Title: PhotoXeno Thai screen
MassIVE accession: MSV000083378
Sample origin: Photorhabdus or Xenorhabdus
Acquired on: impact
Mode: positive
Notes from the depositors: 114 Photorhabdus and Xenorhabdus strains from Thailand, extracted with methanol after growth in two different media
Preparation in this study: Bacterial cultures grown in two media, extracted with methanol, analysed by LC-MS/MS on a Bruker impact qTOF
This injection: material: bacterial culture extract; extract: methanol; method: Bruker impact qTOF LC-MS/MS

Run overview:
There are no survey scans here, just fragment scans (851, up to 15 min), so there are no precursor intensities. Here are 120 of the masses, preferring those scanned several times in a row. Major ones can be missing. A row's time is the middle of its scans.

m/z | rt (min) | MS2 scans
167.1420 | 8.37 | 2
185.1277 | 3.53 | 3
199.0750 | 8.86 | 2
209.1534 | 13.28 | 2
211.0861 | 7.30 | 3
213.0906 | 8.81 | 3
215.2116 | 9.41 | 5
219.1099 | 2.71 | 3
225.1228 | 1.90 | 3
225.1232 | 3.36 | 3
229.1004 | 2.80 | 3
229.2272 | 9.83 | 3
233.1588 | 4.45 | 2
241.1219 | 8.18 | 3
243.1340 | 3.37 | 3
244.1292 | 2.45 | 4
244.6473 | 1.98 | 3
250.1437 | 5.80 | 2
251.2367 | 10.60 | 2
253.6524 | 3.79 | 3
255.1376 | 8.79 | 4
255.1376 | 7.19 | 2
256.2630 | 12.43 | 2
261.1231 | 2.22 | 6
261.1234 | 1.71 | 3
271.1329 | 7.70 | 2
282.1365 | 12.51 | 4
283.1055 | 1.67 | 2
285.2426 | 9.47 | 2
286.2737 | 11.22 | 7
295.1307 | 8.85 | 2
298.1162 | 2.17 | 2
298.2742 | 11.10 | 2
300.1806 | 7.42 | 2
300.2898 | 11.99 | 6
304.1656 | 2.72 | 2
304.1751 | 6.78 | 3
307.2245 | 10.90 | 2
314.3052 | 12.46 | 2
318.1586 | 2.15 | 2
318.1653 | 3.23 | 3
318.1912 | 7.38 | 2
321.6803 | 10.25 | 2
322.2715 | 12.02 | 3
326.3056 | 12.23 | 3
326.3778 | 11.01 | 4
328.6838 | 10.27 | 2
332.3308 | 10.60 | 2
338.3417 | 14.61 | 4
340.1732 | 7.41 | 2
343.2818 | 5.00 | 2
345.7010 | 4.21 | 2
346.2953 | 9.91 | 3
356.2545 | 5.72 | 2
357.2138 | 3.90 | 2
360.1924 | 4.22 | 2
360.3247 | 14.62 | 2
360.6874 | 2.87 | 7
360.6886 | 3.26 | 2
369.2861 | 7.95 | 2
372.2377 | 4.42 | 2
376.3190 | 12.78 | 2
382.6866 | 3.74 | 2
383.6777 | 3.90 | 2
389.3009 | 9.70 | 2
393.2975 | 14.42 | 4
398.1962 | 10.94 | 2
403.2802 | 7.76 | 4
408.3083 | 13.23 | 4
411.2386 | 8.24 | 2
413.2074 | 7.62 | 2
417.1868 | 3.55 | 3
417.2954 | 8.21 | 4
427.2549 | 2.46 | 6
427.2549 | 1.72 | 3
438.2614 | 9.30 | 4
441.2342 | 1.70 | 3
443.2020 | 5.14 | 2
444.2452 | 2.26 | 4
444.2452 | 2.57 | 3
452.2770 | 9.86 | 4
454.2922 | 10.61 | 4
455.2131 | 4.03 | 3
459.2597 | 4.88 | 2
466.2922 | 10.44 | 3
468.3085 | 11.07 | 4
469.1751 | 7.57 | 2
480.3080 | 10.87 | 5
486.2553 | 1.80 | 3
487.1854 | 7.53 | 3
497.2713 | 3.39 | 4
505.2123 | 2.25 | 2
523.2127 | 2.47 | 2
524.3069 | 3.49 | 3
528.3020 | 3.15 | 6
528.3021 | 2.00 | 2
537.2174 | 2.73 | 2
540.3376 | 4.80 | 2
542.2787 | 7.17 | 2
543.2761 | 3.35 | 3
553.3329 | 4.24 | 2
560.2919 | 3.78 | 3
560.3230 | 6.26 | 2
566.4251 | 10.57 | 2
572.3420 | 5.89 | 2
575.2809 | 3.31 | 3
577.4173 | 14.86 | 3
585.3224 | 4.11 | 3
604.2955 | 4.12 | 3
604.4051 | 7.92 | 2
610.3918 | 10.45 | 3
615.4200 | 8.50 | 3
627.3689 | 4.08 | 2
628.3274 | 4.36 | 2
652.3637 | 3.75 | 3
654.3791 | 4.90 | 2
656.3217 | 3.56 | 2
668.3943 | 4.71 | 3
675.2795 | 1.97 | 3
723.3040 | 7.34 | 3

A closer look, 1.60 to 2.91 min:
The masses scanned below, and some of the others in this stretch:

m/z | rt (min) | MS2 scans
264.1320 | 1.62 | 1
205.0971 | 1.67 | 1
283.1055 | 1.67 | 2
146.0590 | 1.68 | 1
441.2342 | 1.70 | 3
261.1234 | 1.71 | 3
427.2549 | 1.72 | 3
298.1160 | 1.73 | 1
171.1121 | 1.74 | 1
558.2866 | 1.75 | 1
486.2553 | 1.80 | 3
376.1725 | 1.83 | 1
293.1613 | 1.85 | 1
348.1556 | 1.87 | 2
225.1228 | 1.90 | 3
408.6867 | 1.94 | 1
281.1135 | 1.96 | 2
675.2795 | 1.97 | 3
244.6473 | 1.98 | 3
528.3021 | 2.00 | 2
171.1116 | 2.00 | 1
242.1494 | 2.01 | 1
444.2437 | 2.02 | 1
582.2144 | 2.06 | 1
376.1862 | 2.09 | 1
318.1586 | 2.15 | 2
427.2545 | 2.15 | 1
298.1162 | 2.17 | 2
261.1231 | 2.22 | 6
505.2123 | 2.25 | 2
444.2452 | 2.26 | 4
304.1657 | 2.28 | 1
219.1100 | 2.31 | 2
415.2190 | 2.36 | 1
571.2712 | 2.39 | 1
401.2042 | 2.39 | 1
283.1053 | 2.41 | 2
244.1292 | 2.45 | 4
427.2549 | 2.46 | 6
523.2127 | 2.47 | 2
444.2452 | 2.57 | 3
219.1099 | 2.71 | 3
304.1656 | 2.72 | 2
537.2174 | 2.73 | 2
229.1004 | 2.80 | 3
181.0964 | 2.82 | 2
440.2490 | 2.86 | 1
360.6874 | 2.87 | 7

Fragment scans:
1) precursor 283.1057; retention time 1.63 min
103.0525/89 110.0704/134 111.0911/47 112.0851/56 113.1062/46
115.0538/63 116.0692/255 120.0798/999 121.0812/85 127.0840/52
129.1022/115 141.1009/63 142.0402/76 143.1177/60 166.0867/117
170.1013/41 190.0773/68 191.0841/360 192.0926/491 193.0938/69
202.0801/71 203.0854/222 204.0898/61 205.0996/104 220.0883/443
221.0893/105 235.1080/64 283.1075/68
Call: Best ion formula, uncertain: C14H16N2NaO3+. Another ion of the same compound would help confirm this.

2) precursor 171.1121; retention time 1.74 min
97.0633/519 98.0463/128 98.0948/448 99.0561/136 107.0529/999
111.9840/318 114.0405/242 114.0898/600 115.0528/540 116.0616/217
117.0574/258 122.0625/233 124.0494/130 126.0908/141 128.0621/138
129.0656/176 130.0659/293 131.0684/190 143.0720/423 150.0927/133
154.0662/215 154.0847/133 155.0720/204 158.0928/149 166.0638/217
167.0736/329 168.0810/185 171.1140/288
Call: Best ion formula, uncertain: C8H15N2O2+. This scan alone may not settle the call. Much of the strong signal is not assigned to this ion.

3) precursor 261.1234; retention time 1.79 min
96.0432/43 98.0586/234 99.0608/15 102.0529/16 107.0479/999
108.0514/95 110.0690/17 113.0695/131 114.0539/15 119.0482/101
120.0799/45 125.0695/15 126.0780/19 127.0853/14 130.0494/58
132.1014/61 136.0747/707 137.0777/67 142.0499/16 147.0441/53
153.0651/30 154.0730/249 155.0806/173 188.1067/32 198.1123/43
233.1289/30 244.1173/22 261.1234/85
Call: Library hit: cyclo(tyrosyl-prolyl); C14H16N2O3; [M+H]+; O=C1NC(Cc2ccc(O)cc2)C(=O)N2CCCC12. No standard was run, so an isomer is possible. Belongs to Organic acids and derivatives > Carboxylic acids and derivatives.
Peak formulas, by exact mass:
261.1234 precursor
233.1289 C13H17N2O2+ loss of CO
188.1067 C12H14NO+ loss of C2H3NO2
155.0806 C7H11N2O2+
153.0651 C7H9N2O2+
147.0441 C9H7O2+
136.0747 C8H10NO+ tyrosine immonium
127.0853 C6H11N2O+
125.0695 C6H9N2O+
119.0482 C8H7O+
114.0539 C5H8NO2+
113.0695 C5H9N2O+
107.0479 C7H7O+ hydroxybenzyl
98.0586 C5H8NO+
96.0432 C5H6NO+

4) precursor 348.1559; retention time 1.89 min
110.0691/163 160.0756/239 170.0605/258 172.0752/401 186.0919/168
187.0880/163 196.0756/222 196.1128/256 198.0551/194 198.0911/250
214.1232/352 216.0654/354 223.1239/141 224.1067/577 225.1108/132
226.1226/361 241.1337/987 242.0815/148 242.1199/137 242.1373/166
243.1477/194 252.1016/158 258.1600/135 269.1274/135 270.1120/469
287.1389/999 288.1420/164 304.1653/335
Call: Probably not a sample metabolite as such: calcium adduct ion, CaC11H29N2O6Na+. (p = 0.59)

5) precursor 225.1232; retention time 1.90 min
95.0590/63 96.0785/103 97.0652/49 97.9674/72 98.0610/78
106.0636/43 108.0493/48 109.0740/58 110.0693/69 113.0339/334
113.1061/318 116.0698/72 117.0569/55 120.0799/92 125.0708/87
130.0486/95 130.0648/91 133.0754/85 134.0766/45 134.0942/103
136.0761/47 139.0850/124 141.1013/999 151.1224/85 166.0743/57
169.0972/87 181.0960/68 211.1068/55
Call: Best ion formula, uncertain: C11H17N2O3+. (p = 0.73).
Peak formulas, by exact mass:
211.1068 C10H15N2O3+ loss of CH2
181.0960 C9H13N2O2+ loss of C2H4O
169.0972 C8H13N2O2+ loss of C3H4O
151.1224 C9H15N2+ loss of C2H2O3
141.1013 C7H13N2O+ loss of C4H4O2
139.0850 C7H11N2O+ loss of C4H6O2
136.0761 C8H10NO+ loss of C3H7NO2
134.0942 C9H12N+ loss of C2H5NO3
133.0754 C8H9N2+ loss of C3H8O3
130.0648 C9H8N+
130.0486 C5H8NO3+ loss of C6H9N
125.0708 C6H9N2O+
116.0698 C5H10NO2+
113.1061 C6H13N2+
113.0339 C4H5N2O2+
109.0740 C6H9N2+
106.0636 C7H8N+
98.0610 C5H8NO+
97.0652 C6H9O+
96.0785 C6H10N+
95.0590 C5H7N2+

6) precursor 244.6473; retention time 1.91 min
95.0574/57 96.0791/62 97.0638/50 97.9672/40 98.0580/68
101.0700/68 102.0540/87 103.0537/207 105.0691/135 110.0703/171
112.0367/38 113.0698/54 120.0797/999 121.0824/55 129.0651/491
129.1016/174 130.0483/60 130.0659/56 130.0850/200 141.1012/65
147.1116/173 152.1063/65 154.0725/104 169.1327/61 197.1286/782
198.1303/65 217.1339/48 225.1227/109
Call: Formula: undetermined. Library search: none.

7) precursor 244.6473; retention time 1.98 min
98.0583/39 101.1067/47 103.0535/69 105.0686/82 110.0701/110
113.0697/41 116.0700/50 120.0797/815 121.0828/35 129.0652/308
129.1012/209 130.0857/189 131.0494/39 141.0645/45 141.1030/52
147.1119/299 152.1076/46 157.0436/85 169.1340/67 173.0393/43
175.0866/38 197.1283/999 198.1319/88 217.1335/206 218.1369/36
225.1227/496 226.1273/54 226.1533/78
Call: Formula: undetermined. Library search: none.

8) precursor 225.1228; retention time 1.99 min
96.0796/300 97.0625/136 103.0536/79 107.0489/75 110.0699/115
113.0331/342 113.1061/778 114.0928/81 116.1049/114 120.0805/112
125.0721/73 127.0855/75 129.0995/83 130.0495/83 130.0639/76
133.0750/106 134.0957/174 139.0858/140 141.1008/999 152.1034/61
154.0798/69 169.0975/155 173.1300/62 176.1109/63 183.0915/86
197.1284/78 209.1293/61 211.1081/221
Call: Best ion formula, uncertain: C11H17N2O3+. (p = 0.73).
Peak formulas, by exact mass:
211.1081 C10H15N2O3+ loss of CH2
197.1284 C10H17N2O2+ loss of CO
169.0975 C8H13N2O2+ loss of C3H4O
141.1008 C7H13N2O+ loss of C4H4O2
139.0858 C7H11N2O+ loss of C4H6O2
134.0957 C9H12N+ loss of C2H5NO3
133.0750 C8H9N2+ loss of C3H8O3
130.0639 C9H8N+
130.0495 C5H8NO3+ loss of C6H9N
129.0995 C6H13N2O+ loss of C5H4O2
127.0855 C6H11N2O+ loss of C5H6O2
116.1049 C6H14NO+
113.1061 C6H13N2+
113.0331 C4H5N2O2+
107.0489 C7H7O+
103.0536 C8H7+
97.0625 C6H9O+
96.0796 C6H10N+

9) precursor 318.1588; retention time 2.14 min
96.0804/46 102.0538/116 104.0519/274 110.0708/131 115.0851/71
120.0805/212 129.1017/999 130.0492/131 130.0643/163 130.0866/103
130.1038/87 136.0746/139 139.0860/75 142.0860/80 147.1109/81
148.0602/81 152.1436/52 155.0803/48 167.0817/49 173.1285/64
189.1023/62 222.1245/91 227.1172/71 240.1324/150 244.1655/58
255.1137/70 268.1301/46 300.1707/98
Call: By mass alone: 152.1436 C10H18N+, 115.0851 C5H11N2O+, 102.0538 C4H8NO2+. Formula: undetermined. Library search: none.

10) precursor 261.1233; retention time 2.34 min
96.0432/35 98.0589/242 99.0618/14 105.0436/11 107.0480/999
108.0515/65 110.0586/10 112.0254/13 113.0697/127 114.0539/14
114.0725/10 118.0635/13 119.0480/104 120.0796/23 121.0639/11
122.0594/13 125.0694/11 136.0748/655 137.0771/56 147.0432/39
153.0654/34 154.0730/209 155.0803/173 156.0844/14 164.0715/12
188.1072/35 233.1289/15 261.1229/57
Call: Putatively cyclo(tyrosyl-prolyl) (C14H16N2O3, [M+H]+): O=C1NC(Cc2ccc(O)cc2)C(=O)N2CCCC12 Stereochemistry is not determined. Class: Organic acids and derivatives > Carboxylic acids and derivatives.
Peak formulas, by exact mass:
261.1229 precursor
233.1289 C13H17N2O2+ loss of CO
188.1072 C12H14NO+ loss of C2H3NO2
155.0803 C7H11N2O2+
153.0654 C7H9N2O2+
147.0432 C9H7O2+
136.0748 C8H10NO+ tyrosine immonium
125.0694 C6H9N2O+
122.0594 C7H8NO+
121.0639 C8H9O+
119.0480 C8H7O+
118.0635 C8H8N+
114.0539 C5H8NO2+
113.0697 C5H9N2O+
107.0480 C7H7O+ hydroxybenzyl
105.0436 C6H5N2+
98.0589 C5H8NO+
96.0432 C5H6NO+

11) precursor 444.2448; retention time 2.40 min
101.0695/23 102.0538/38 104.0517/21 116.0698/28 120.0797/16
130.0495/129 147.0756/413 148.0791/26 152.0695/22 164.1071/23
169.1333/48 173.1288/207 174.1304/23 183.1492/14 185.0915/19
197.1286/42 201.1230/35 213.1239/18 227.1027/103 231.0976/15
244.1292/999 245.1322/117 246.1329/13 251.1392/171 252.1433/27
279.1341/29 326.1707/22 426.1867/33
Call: C19H34N5O7+; most likely C19H33N5O7 as [M+H]+. No structure assigned. (p = 0.93).
Peak formulas, by exact mass:
197.1286 C10H17N2O2+
173.1288 C8H17N2O2+
169.1333 C9H17N2O+
147.0756 C5H11N2O3+
130.0495 C5H8NO3+

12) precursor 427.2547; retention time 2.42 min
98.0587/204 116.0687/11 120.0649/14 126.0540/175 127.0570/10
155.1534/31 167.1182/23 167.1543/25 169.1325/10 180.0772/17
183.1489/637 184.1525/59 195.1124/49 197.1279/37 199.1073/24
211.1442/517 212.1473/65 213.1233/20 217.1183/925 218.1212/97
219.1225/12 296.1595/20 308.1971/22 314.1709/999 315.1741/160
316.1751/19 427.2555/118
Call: C20H35N4O6+; most likely C20H34N4O6 as [M+H]+. No structure assigned. (p = 0.98). Likely class: Polypeptides.
Candidates for C20H34N4O6 [M+H]+, with the chance of each:
CC(C)CC(N)C(=O)N1CCCC1C(=O)N1CCCC1C(=O)NC(C(=O)O)C(C)O (in silico) 0.12
CCC(C)C(N)C(=O)N1CCCC1C(=O)N1CCCC1C(=O)NC(C(=O)O)C(C)O (in silico) 0.08
none of these 0.80
Peak formulas, by exact mass:
427.2555 precursor
195.1124 C10H15N2O2+
183.1489 C10H19N2O+
126.0540 C6H8NO2+
98.0587 C5H8NO+

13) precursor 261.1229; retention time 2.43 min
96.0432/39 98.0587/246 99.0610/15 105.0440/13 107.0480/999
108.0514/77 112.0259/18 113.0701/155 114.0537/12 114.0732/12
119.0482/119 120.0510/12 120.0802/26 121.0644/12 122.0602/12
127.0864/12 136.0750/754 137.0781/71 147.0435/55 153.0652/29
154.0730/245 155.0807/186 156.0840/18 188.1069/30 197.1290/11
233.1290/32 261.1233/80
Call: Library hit: cyclo(tyrosyl-prolyl); C14H16N2O3; [M+H]+; O=C1NC(Cc2ccc(O)cc2)C(=O)N2CCCC12. Regioisomers cannot be ruled out by MS2.
Peak formulas, by exact mass:
261.1233 precursor
233.1290 C13H17N2O2+ loss of CO
188.1069 C12H14NO+ loss of C2H3NO2
155.0807 C7H11N2O2+
153.0652 C7H9N2O2+
147.0435 C9H7O2+
136.0750 C8H10NO+ tyrosine immonium
127.0864 C6H11N2O+
119.0482 C8H7O+
114.0537 C5H8NO2+
113.0701 C5H9N2O+
107.0480 C7H7O+ hydroxybenzyl
105.0440 C6H5N2+
98.0587 C5H8NO+

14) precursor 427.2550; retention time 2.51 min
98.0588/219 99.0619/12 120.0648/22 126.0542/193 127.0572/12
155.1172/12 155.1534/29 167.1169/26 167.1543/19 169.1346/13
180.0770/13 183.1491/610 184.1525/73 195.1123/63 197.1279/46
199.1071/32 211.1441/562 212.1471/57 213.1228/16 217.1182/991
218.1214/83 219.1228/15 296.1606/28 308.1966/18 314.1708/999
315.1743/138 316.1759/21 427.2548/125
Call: C20H35N4O6+; most likely C20H34N4O6 as [M+H]+. No structure assigned. (p = 0.98). Likely class: Polypeptides.
Candidates for C20H34N4O6 [M+H]+, with the chance of each:
CC(C)CC(N)C(=O)N1CCCC1C(=O)N1CCCC1C(=O)NC(C(=O)O)C(C)O (in silico) 0.12
CCC(C)C(N)C(=O)N1CCCC1C(=O)N1CCCC1C(=O)NC(C(=O)O)C(C)O (in silico) 0.08
none of these 0.80
Peak formulas, by exact mass:
427.2548 precursor
197.1279 C10H17N2O2+
195.1123 C10H15N2O2+
183.1491 C10H19N2O+
126.0542 C6H8NO2+
98.0588 C5H8NO+

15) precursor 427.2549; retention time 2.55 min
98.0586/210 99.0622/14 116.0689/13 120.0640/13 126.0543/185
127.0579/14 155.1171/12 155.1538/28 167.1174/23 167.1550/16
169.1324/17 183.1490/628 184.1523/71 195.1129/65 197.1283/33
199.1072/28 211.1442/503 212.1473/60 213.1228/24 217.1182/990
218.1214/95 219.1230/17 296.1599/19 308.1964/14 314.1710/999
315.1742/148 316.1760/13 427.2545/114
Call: C20H35N4O6+; most likely C20H34N4O6 as [M+H]+. No structure assigned. (p = 0.98). Likely class: Polypeptides.
Candidates for C20H34N4O6 [M+H]+, with the chance of each:
CC(C)CC(N)C(=O)N1CCCC1C(=O)N1CCCC1C(=O)NC(C(=O)O)C(C)O (in silico) 0.12
CCC(C)C(N)C(=O)N1CCCC1C(=O)N1CCCC1C(=O)NC(C(=O)O)C(C)O (in silico) 0.08
none of these 0.80
Peak formulas, by exact mass:
427.2545 precursor
195.1129 C10H15N2O2+
183.1490 C10H19N2O+
126.0543 C6H8NO2+
98.0586 C5H8NO+

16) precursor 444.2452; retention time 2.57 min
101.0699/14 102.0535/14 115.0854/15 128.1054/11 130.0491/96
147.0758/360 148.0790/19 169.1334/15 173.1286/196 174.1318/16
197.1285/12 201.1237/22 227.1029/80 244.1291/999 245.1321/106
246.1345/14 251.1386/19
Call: C19H34N5O7+; most likely C19H33N5O7 as [M+H]+. No structure assigned. (p = 1.00).
Candidates for C19H33N5O7 [M+H]+, with the chance of each:
CCC(C)C(NC(=O)C(N)CO)C(=O)N1CCCC1C(=O)NC(CCC(N)=O)C(=O)O (in silico) 0.13
CC(C)CC(NC(=O)C(N)CO)C(=O)N1CCCC1C(=O)NC(CCC(N)=O)C(=O)O (in silico) 0.06
none of these 0.81
Peak formulas, by exact mass:
173.1286 C8H17N2O2+
147.0758 C5H11N2O3+
130.0491 C5H8NO3+

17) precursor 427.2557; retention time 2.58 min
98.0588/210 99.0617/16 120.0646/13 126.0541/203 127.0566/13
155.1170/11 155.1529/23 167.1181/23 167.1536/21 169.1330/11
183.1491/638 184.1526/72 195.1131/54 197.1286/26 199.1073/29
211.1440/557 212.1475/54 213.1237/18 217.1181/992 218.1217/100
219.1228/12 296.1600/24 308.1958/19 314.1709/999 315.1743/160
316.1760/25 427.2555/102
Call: C20H35N4O6+; most likely C20H34N4O6 as [M+H]+. No structure assigned. (p = 0.98). Likely class: Polypeptides.
Candidates for C20H34N4O6 [M+H]+, with the chance of each:
CC(C)CC(N)C(=O)N1CCCC1C(=O)N1CCCC1C(=O)NC(C(=O)O)C(C)O (in silico) 0.12
CCC(C)C(N)C(=O)N1CCCC1C(=O)N1CCCC1C(=O)NC(C(=O)O)C(C)O (in silico) 0.08
none of these 0.80
Peak formulas, by exact mass:
427.2555 precursor
183.1491 C10H19N2O+
126.0541 C6H8NO2+
98.0588 C5H8NO+

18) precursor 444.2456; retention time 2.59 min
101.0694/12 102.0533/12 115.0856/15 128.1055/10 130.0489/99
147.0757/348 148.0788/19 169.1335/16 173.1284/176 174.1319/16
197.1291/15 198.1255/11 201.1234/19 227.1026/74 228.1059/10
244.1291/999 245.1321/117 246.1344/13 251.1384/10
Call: C19H34N5O7+; most likely C19H33N5O7 as [M+H]+. No structure assigned. (p = 1.00).
Candidates for C19H33N5O7 [M+H]+, with the chance of each:
CCC(C)C(NC(=O)C(N)CO)C(=O)N1CCCC1C(=O)NC(CCC(N)=O)C(=O)O (in silico) 0.13
CC(C)CC(NC(=O)C(N)CO)C(=O)N1CCCC1C(=O)NC(CCC(N)=O)C(=O)O (in silico) 0.06
none of these 0.81
Peak formulas, by exact mass:
173.1284 C8H17N2O2+
147.0757 C5H11N2O3+
130.0489 C5H8NO3+

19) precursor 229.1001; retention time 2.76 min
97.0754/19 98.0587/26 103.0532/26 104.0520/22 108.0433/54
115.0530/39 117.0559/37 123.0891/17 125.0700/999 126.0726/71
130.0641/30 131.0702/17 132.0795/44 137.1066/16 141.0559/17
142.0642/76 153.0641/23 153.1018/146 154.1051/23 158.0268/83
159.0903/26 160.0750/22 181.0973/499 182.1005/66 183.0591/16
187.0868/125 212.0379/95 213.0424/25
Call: [M+H]+ of C10H16N2O2S; a weak lead is cyclo(methionylpropyl), CSCCC1NC(=O)C2CCCN2C1=O or something close to it. (p = 0.51).
Peak formulas, by exact mass:
187.0868 C8H15N2OS+ loss of C2H2O
181.0973 C9H13N2O2+ loss of CH4S
158.0268 C6H8NO2S+ loss of C4H9N
153.1018 C8H13N2O+ loss of C2H4OS
142.0642 C10H8N+
132.0795 C9H10N+
125.0700 C6H9N2O+
108.0433 C6H6NO+

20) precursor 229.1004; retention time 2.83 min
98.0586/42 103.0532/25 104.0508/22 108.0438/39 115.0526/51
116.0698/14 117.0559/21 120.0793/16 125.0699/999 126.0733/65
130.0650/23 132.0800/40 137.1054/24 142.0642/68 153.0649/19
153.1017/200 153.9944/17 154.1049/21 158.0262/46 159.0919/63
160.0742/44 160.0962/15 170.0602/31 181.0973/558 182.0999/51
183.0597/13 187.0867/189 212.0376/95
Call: [M+H]+ of C10H16N2O2S; a weak lead is cyclo(methionylpropyl), CSCCC1NC(=O)C2CCCN2C1=O or something close to it. (p = 0.51).
Peak formulas, by exact mass:
187.0867 C8H15N2OS+ loss of C2H2O
181.0973 C9H13N2O2+ loss of CH4S
160.0742 C10H10NO+
159.0919 C10H11N2+
158.0262 C6H8NO2S+ loss of C4H9N
153.1017 C8H13N2O+ loss of C2H4OS
142.0642 C10H8N+
132.0800 C9H10N+
125.0699 C6H9N2O+
115.0526 C9H7+
98.0586 C5H8NO+

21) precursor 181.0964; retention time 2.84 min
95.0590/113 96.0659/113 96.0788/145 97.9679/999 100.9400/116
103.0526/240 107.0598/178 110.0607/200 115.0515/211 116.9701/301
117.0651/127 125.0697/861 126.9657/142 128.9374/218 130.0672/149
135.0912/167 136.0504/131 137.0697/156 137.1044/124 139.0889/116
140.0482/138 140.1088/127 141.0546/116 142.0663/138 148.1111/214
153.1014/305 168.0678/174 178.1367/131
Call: Best ion formula, uncertain: C9H13N2O2+. Possibly formed in the source. Much of the strong signal is not assigned to this ion.

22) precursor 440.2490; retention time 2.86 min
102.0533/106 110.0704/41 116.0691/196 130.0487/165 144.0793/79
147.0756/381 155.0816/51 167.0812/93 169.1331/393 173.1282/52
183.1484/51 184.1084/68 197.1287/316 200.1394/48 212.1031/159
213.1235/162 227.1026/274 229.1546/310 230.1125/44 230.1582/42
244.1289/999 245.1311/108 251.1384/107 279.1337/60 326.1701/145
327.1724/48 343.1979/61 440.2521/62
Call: C20H34N5O6+; most likely C20H33N5O6 as [M+H]+. No structure assigned. This scan alone may not settle the call. (p = 0.90).
Peak formulas, by exact mass:
440.2521 precursor
326.1701 C15H24N3O5+
230.1125 C9H16N3O4+
183.1484 C10H19N2O+
173.1282 C8H17N2O2+
169.1331 C9H17N2O+
167.0812 C8H11N2O2+
155.0816 C7H11N2O2+
147.0756 C5H11N2O3+
144.0793 C10H10N+
130.0487 C5H8NO3+
116.0691 C5H10NO2+
110.0704 C5H8N3+
102.0533 C4H8NO2+

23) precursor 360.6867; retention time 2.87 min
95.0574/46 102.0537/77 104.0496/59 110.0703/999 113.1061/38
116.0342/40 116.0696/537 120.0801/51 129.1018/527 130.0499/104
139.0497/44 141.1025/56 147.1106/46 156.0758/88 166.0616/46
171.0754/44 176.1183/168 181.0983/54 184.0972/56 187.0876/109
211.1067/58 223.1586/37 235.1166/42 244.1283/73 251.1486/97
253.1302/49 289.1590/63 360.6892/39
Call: By mass alone: 116.0696 C5H10NO2+, 102.0537 C4H8NO2+. Formula: undetermined. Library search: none.

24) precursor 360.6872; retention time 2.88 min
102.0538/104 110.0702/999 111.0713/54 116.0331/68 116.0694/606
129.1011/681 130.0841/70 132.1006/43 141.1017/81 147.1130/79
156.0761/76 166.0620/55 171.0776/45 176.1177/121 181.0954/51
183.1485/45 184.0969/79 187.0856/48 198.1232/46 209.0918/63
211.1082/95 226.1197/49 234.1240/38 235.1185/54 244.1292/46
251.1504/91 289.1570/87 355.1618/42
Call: By mass alone: 116.0694 C5H10NO2+, 116.0331 C4H6NO3+, 102.0538 C4H8NO2+. Formula: undetermined. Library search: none.

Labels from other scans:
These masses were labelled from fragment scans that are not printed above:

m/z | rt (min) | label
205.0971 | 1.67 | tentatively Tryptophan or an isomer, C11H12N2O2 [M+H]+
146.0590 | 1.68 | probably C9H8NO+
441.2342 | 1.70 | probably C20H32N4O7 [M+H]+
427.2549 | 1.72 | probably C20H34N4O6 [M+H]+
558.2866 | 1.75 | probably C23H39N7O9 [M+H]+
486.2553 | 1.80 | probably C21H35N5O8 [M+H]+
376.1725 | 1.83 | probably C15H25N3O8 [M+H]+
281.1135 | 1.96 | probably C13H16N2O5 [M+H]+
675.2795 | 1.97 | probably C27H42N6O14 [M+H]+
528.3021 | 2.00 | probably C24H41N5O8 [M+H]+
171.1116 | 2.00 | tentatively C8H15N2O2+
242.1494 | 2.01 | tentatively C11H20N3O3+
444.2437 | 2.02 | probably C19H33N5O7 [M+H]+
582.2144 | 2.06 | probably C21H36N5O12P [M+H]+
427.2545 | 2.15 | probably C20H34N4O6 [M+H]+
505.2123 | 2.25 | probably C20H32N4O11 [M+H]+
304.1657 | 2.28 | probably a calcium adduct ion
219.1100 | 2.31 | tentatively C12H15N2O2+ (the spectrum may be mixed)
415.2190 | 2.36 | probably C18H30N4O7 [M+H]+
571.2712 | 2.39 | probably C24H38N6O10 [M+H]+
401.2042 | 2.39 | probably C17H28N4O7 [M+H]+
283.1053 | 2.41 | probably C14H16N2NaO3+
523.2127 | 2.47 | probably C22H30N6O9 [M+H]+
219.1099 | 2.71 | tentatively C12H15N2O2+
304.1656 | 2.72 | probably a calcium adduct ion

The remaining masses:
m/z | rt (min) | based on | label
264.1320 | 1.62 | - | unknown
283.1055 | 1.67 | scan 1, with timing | probably [M+Na]+ of the molecule that gives 261.1234 (putatively cyclo(tyrosyl-prolyl))
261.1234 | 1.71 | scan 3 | putatively cyclo(tyrosyl-prolyl), C14H16N2O3 [M+H]+
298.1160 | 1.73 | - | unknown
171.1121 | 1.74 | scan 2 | tentatively C8H15N2O2+ (the spectrum may be mixed)
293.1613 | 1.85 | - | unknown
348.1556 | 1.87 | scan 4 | probably a calcium adduct ion
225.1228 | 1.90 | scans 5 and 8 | tentatively C11H17N2O3+
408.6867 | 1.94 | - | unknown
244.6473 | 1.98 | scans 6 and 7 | unknown
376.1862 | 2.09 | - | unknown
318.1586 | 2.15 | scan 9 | unknown
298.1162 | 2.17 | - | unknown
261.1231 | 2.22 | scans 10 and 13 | putatively cyclo(tyrosyl-prolyl), C14H16N2O3 [M+H]+
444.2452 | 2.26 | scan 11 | probably C19H33N5O7 [M+H]+
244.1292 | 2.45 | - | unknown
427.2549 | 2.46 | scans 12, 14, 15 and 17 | probably C20H34N4O6 [M+H]+
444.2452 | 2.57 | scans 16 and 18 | probably C19H33N5O7 [M+H]+
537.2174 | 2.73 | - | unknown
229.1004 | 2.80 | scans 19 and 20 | tentatively cyclo(methionylpropyl) or an isomer, C10H16N2O2S [M+H]+
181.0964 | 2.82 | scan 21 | tentatively C9H13N2O2+ (the spectrum may be mixed)
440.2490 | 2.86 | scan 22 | probably C20H33N5O6 [M+H]+
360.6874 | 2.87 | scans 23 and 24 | unknown

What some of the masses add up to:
- At 1.71 min, 2 masses probably come from one molecule, putatively cyclo(tyrosyl-prolyl) (C14H16N2O3): 261.1234 [M+H]+ and 283.1055 [M+Na]+.